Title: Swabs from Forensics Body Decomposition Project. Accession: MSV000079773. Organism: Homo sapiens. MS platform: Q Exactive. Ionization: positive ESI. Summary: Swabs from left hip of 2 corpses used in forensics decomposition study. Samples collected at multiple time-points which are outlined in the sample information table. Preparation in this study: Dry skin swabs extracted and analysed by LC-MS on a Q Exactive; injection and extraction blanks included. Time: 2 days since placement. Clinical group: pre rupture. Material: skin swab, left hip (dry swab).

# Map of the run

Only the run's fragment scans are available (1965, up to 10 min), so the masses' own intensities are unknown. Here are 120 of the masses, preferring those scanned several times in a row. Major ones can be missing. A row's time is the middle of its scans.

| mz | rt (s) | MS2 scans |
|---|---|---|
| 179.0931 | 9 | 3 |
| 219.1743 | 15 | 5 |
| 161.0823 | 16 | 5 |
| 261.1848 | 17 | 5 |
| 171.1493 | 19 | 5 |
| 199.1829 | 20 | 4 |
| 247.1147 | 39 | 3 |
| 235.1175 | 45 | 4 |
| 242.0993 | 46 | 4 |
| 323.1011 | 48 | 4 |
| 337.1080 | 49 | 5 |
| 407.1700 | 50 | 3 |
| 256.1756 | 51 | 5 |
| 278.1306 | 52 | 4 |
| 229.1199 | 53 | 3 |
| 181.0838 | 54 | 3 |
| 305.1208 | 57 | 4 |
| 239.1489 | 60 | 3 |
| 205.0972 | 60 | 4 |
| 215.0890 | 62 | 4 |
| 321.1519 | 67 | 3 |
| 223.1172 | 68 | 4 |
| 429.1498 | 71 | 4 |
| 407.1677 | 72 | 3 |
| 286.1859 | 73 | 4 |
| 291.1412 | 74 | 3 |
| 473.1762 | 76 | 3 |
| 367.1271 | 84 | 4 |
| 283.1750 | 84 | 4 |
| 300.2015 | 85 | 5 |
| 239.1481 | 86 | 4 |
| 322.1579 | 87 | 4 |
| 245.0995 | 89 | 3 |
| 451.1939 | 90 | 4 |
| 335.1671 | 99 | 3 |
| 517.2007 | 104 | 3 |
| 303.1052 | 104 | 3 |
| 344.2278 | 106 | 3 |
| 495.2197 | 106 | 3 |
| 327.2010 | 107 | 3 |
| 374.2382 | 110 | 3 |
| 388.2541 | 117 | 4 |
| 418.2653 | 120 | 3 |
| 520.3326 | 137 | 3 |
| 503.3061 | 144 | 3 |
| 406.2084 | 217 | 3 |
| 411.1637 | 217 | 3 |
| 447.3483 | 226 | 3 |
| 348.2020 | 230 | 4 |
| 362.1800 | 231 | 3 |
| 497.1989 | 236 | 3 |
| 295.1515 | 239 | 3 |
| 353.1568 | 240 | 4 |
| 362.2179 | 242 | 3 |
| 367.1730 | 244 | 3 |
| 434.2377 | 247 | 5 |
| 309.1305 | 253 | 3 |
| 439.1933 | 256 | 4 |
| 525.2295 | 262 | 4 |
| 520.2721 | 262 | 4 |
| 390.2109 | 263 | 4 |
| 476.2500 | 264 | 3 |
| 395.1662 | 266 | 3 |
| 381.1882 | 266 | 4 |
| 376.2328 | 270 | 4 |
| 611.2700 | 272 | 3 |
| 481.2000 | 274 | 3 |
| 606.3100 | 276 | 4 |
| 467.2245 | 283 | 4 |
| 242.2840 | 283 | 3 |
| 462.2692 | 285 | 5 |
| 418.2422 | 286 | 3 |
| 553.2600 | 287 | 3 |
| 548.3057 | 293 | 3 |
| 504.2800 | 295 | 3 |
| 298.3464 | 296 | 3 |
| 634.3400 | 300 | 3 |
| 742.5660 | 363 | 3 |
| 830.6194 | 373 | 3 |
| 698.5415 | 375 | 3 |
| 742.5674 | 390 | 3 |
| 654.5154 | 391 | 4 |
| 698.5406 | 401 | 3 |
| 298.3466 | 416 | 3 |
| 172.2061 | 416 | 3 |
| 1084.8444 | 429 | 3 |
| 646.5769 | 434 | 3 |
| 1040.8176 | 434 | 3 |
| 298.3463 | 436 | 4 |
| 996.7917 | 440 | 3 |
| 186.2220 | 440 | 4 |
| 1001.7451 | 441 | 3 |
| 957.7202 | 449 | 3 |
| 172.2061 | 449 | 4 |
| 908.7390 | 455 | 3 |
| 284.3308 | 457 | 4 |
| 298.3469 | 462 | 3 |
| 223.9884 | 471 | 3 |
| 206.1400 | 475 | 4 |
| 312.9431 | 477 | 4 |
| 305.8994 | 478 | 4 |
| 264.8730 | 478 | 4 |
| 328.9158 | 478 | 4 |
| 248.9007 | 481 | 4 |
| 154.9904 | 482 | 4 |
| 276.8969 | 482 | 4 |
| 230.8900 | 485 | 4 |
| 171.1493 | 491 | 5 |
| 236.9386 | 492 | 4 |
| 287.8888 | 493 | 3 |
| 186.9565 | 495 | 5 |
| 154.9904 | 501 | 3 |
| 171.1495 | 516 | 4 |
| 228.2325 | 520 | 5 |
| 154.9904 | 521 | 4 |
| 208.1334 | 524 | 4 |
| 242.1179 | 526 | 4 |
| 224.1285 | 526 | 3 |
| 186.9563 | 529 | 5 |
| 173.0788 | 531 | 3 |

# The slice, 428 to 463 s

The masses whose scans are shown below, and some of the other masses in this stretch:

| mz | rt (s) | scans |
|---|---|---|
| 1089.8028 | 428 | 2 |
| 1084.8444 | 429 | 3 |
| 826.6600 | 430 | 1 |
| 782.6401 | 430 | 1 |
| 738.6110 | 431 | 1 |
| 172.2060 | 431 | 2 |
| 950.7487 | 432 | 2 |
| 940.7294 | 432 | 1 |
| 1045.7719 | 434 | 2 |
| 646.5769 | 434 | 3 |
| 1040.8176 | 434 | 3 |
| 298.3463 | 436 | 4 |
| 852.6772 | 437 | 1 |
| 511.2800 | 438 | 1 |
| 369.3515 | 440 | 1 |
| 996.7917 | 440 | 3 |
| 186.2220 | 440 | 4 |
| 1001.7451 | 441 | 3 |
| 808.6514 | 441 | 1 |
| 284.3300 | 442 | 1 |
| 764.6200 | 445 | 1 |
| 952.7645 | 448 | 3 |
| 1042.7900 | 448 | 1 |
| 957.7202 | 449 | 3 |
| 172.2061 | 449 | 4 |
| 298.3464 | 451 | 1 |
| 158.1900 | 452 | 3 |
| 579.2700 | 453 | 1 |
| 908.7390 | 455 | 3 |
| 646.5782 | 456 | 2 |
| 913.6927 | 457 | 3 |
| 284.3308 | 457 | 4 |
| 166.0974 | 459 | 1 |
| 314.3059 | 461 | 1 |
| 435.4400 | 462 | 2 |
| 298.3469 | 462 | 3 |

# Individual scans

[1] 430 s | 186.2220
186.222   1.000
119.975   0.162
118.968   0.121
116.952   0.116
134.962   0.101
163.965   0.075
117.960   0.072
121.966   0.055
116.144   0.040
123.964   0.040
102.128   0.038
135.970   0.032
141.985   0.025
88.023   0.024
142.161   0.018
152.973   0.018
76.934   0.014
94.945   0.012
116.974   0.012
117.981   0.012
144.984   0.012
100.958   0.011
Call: Tentative composition C12H28N+. Possibly formed in the source.

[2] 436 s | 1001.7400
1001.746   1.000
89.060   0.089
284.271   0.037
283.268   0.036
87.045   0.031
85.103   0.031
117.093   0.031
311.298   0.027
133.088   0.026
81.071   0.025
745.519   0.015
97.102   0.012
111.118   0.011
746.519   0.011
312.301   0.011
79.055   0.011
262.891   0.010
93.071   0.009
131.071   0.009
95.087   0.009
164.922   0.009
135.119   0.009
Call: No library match. No formula scored well. By mass alone: 131.071 C6H11O3+, 89.060 C4H9O2+. Commonly read as 89.060 (polyethylene glycol unit), though other structures fit.

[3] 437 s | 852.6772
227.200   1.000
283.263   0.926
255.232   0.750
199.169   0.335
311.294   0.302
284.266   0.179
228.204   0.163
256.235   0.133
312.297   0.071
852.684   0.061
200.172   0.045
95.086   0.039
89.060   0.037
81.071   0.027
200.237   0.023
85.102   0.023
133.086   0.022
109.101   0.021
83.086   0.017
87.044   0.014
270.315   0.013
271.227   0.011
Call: C46H94NO12+; most likely C46H90O12 as [M+NH4]+. No structure assigned. Likely class: Glycerolipids.
Ranked candidates for C46H90O12 [M+NH4]+: CCCCCCCCCCCCCCCC(=O)OCCOCCOCCOCCOCCOCCOCCOCCOCCOC(=O)CCCCCCCCCCC, p=0.48 | CCCCCCCCCCCCCC(=O)OCCOCCOCCOCCOCCOCCOCCOCCOCCOC(=O)CCCCCCCCCCCCC (in silico), p=0.06 | none of these, p=0.46
Fragment ions: 852.684 C46H94NO12+ (precursor) | 311.294 C20H39O2+ | 283.263 C18H35O2+ | 255.232 C16H31O2+ | 227.200 C14H27O2+ | 199.169 C12H23O2+

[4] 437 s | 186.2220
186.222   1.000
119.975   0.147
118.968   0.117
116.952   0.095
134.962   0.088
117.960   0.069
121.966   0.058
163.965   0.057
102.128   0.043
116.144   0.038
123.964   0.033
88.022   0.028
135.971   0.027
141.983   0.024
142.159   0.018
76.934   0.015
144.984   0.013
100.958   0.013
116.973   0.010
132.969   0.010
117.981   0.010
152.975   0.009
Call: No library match. No formula scored well. By mass alone: 142.159 C9H20N+, 116.144 C7H18N+, 102.128 C6H16N+.

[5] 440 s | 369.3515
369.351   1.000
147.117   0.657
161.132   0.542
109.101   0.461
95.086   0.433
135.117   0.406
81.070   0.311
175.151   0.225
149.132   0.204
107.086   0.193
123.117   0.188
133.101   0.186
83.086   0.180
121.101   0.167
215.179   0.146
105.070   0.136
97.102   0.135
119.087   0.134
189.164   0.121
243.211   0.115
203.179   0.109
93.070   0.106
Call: The ion is C27H45+. Likely class: Steroids and steroid derivatives.
Fragment ions: 369.351 C27H45+ (precursor) | 243.211 C18H27+ | 215.179 C16H23+ | 203.179 C15H23+ | 189.164 C14H21+ | 161.132 C12H17+ | 149.132 C11H17+ | 147.117 C11H15+ | 135.117 C10H15+ | 123.117 C9H15+ | 121.101 C9H13+ | 109.101 C8H13+ | 107.086 C8H11+ | 105.070 C8H9+ | 97.102 C7H13+ | 95.086 C7H11+ | 93.070 C7H9+ | 83.086 C6H11+ | 81.070 C6H9+

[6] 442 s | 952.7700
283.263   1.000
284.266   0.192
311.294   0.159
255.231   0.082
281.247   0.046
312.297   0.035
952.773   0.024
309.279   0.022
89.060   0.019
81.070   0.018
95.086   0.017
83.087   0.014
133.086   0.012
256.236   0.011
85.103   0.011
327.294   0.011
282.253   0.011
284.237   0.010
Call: C52H106NO13+; most likely C52H102O13 as [M+NH4]+. No structure assigned. Likely class: Glycerolipids.
Ranked candidates for C52H102O13 [M+NH4]+: CCCCCCCCCCCCCCCC(=O)OCCOCCOCCOCCOCCOCCOCCOCCOCCOCCOC(=O)CCCCCCCCCCCCCCC, p=0.45 | CCCCCCCCCCCCCCCCCC(=O)OCCOCCOCCOCCOCCOCCOCCOCCOCCOCCOC(=O)CCCCCCCCCCCCC (in silico), p=0.06 | none of these, p=0.49
Fragment ions: 952.773 C52H106NO13+ (precursor) | 311.294 C20H39O2+ | 283.263 C18H35O2+ | 281.247 C18H33O2+ | 255.231 C16H31O2+

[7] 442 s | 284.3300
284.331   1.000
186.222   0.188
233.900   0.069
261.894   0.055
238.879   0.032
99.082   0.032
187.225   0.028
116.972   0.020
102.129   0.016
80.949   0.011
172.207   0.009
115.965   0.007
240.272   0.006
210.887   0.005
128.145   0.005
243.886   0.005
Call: Tentative composition C19H42N+. A better scan would help confirm this.

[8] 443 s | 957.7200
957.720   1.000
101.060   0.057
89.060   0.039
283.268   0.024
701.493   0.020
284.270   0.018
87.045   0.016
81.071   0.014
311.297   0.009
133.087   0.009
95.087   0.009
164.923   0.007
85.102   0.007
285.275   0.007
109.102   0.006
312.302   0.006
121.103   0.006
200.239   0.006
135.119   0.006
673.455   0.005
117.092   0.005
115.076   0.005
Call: Elutes with scan 6, and together they fit one molecule, C52H102O13, as [M+NH4]+ there and [M+Na]+ here. That would make the ion C52H102NaO13+.
Fragment ions: 957.720 C52H102NaO13+ (precursor) | 311.297 C20H39O2+ | 115.076 C6H11O2+ | 109.102 C8H13+ | 101.060 C5H9O2+ | 87.045 C4H7O2+

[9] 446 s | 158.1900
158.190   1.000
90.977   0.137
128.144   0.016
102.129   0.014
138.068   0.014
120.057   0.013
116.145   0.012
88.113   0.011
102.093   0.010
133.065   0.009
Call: Tentative composition C10H24N+. The call may need more than this one scan.

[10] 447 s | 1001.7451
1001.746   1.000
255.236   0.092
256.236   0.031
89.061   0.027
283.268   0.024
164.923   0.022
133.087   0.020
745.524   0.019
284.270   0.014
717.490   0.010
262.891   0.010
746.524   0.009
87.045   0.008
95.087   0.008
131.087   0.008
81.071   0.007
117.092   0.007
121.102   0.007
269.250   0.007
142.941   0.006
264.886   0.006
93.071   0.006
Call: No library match. No formula scored well. By mass alone: 121.102 C9H13+, 95.087 C7H11+, 93.071 C7H9+.

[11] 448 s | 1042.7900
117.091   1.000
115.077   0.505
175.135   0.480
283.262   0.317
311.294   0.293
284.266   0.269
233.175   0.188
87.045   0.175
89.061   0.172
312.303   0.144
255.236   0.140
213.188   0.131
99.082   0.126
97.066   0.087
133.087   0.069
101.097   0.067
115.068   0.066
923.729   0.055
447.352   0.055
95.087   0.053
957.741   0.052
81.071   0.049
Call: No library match. No formula scored well. By mass alone: 117.091 C6H13O2+.

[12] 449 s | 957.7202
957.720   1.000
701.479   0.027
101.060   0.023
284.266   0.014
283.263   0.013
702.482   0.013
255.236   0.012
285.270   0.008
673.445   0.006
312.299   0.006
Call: Comes out with scan 6, and the two masses fit one molecule, C52H102O13, as [M+NH4]+ there and [M+Na]+ here. That would make the ion C52H102NaO13+.
Fragment ions: 957.720 C52H102NaO13+ (precursor) | 701.479 C36H70NaO11+ | 283.263 C18H35O2+ | 101.060 C5H9O2+

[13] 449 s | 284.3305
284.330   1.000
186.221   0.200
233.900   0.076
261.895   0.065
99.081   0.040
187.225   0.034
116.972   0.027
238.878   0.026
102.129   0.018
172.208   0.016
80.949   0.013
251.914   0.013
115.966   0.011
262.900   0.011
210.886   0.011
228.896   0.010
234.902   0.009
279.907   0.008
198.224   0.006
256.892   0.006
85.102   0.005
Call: Tentative composition C19H42N+. A better scan would help confirm this.

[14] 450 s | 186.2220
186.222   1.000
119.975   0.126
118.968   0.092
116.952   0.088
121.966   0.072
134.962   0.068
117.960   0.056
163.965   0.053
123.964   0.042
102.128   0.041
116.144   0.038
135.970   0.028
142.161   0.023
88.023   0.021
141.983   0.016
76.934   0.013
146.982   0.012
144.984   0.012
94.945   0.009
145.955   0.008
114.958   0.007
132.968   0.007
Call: The ion is C12H28N+. Possibly formed in the source.

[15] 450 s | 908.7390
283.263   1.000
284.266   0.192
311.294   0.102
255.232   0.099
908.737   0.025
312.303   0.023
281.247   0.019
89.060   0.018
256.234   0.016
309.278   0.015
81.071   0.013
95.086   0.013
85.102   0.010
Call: C50H102NO12+; most likely C50H98O12 as [M+NH4]+. No structure assigned.
Ranked candidates for C50H98O12 [M+NH4]+: CCCCCCCCCCCCCCCC(=O)OCCOCCOCCOCCOCCOCCOCCOCCOCCOC(=O)CCCCCCCCCCCCCCC, p=0.38 | none of these, p=0.62
Fragment ions: 908.737 C50H102NO12+ (precursor) | 311.294 C20H39O2+ | 283.263 C18H35O2+ | 255.232 C16H31O2+

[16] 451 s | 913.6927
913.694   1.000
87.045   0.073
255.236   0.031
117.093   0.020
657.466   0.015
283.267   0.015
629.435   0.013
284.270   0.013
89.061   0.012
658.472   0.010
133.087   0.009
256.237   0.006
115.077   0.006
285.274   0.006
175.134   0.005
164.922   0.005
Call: Comes out with scan 15, and together they fit one molecule, C50H98O12, as [M+NH4]+ there and [M+Na]+ here. That would make the ion C50H98NaO12+.

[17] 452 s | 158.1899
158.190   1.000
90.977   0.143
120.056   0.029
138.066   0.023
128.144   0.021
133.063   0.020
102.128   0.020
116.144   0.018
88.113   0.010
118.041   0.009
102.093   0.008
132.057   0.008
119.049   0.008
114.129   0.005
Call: Tentative composition C10H24N+. A better scan would help confirm this.

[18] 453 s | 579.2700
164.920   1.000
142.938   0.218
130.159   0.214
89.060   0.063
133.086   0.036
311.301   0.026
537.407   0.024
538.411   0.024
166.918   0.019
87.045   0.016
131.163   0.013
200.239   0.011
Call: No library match. No formula scored well. By mass alone: 130.159 C8H20N+, 89.060 C4H9O2+.

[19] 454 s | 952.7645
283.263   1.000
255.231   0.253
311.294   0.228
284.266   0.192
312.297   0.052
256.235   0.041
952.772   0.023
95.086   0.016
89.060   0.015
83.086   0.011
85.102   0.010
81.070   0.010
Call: C52H106NO13+; most likely C52H102O13 as [M+NH4]+. No structure assigned. Likely class: Glycerolipids.
Ranked candidates for C52H102O13 [M+NH4]+: CCCCCCCCCCCCCCCC(=O)OCCOCCOCCOCCOCCOCCOCCOCCOCCOCCOC(=O)CCCCCCCCCCCCCCC, p=0.45 | CCCCCCCCCCCCCCCCCC(=O)OCCOCCOCCOCCOCCOCCOCCOCCOCCOCCOC(=O)CCCCCCCCCCCCC (in silico), p=0.06 | none of these, p=0.49
Fragment ions: 952.772 C52H106NO13+ (precursor) | 311.294 C20H39O2+ | 283.263 C18H35O2+ | 255.231 C16H31O2+

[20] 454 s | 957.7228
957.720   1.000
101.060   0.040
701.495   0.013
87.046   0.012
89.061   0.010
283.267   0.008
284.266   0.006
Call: This mass peaks at the same time as that of scan 6, and the two masses fit one molecule, C52H102O13, as [M+NH4]+ there and [M+Na]+ here. That would make the ion C52H102NaO13+.

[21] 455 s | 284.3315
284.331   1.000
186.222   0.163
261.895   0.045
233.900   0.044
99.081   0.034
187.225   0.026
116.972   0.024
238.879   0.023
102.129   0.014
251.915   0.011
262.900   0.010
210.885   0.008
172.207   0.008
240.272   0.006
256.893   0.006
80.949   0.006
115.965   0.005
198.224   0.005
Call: Tentative composition C19H42N+. A better scan would help confirm this.

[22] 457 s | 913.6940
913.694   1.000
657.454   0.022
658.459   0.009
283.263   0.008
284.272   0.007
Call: Appears at about the same time as scan 15, and together they fit one molecule, C50H98O12, as [M+NH4]+ there and [M+Na]+ here. The ion is then C50H98NaO12+.
Fragment ions: 913.694 C50H98NaO12+ (precursor) | 657.454 C34H66NaO10+ | 283.263 C18H35O2+

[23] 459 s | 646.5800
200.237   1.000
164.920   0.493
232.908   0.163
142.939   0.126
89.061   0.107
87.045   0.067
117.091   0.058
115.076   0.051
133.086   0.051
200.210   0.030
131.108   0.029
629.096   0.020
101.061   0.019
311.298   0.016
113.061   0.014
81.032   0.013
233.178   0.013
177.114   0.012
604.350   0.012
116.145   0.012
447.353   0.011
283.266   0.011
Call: Reads as inorganic or metal-containing ion. A better scan would help confirm this.

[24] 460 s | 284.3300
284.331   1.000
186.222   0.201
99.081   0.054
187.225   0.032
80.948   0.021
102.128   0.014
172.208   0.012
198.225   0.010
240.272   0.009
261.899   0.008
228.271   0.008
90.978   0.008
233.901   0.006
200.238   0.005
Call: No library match. Formula candidates: C19H42N+, score 0.25. By mass alone: 102.128 C6H16N+.

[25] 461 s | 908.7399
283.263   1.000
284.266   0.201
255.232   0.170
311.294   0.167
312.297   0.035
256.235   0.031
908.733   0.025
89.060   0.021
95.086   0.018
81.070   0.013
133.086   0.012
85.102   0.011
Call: C50H102NO12+; most likely C50H98O12 as [M+NH4]+. No structure assigned.
Ranked candidates for C50H98O12 [M+NH4]+: CCCCCCCCCCCCCCCC(=O)OCCOCCOCCOCCOCCOCCOCCOCCOCCOC(=O)CCCCCCCCCCCCCCC, p=0.38 | none of these, p=0.62
Fragment ions: 908.733 C50H102NO12+ (precursor) | 311.294 C20H39O2+ | 283.263 C18H35O2+ | 255.232 C16H31O2+

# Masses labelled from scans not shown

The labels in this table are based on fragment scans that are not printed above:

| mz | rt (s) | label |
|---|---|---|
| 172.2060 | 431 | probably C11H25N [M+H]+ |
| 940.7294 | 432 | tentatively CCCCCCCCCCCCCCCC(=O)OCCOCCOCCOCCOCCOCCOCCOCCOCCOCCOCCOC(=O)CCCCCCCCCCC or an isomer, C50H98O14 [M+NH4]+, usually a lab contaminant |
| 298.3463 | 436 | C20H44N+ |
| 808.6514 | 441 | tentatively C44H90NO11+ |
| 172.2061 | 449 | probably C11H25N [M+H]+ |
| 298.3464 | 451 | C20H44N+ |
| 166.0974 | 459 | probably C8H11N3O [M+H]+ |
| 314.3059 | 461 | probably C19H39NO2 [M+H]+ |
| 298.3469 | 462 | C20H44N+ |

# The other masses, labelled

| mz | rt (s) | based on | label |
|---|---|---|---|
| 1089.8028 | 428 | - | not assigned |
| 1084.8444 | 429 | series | probably an ethoxylated polymer, in a series 44.026 Da apart in neutral mass |
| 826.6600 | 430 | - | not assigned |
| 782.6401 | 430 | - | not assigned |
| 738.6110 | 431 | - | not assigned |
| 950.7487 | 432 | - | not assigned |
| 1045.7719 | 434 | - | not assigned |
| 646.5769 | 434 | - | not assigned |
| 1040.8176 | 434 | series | probably an ethoxylated polymer, in a series 44.026 Da apart in neutral mass |
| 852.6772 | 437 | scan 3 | probably C46H90O12 [M+NH4]+ |
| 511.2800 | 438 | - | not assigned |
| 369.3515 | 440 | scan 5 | C27H45+ |
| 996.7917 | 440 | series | probably an ethoxylated polymer, in a series 44.026 Da apart in neutral mass |
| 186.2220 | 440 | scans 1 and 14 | tentatively C12H28N+ |
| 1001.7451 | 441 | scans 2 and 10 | not assigned |
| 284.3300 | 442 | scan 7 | tentatively C19H42N+ |
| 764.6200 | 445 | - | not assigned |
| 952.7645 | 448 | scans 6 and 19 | probably C52H102O13 [M+NH4]+, in a PEG-type series, so probably a contaminant |
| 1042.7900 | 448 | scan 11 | not assigned |
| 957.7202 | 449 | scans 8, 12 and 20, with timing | probably [M+Na]+ of the molecule that gives 952.7645 (C52H102O13), in a PEG-type series, so probably a contaminant |
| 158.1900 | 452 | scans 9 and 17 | tentatively C10H24N+ |
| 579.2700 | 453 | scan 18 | not assigned |
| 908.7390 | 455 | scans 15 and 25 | probably C50H98O12 [M+NH4]+, in a PEG-type series, so probably a contaminant |
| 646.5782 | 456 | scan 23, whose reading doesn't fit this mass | not assigned |
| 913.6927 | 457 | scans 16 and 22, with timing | probably [M+Na]+ of the molecule that gives 908.7390 (C50H98O12), in a PEG-type series, so probably a contaminant |
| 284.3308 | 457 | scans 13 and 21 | tentatively C19H42N+ |
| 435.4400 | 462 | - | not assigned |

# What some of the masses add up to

- At 448 s, 2 masses probably come from one molecule, C52H102O13, in a PEG-type series, so probably a contaminant: 952.7645 [M+NH4]+ and 957.7202 [M+Na]+.
- At 455 s, 2 masses probably come from one molecule, C50H98O12, in a PEG-type series, so probably a contaminant: 908.7390 [M+NH4]+ and 913.6927 [M+Na]+.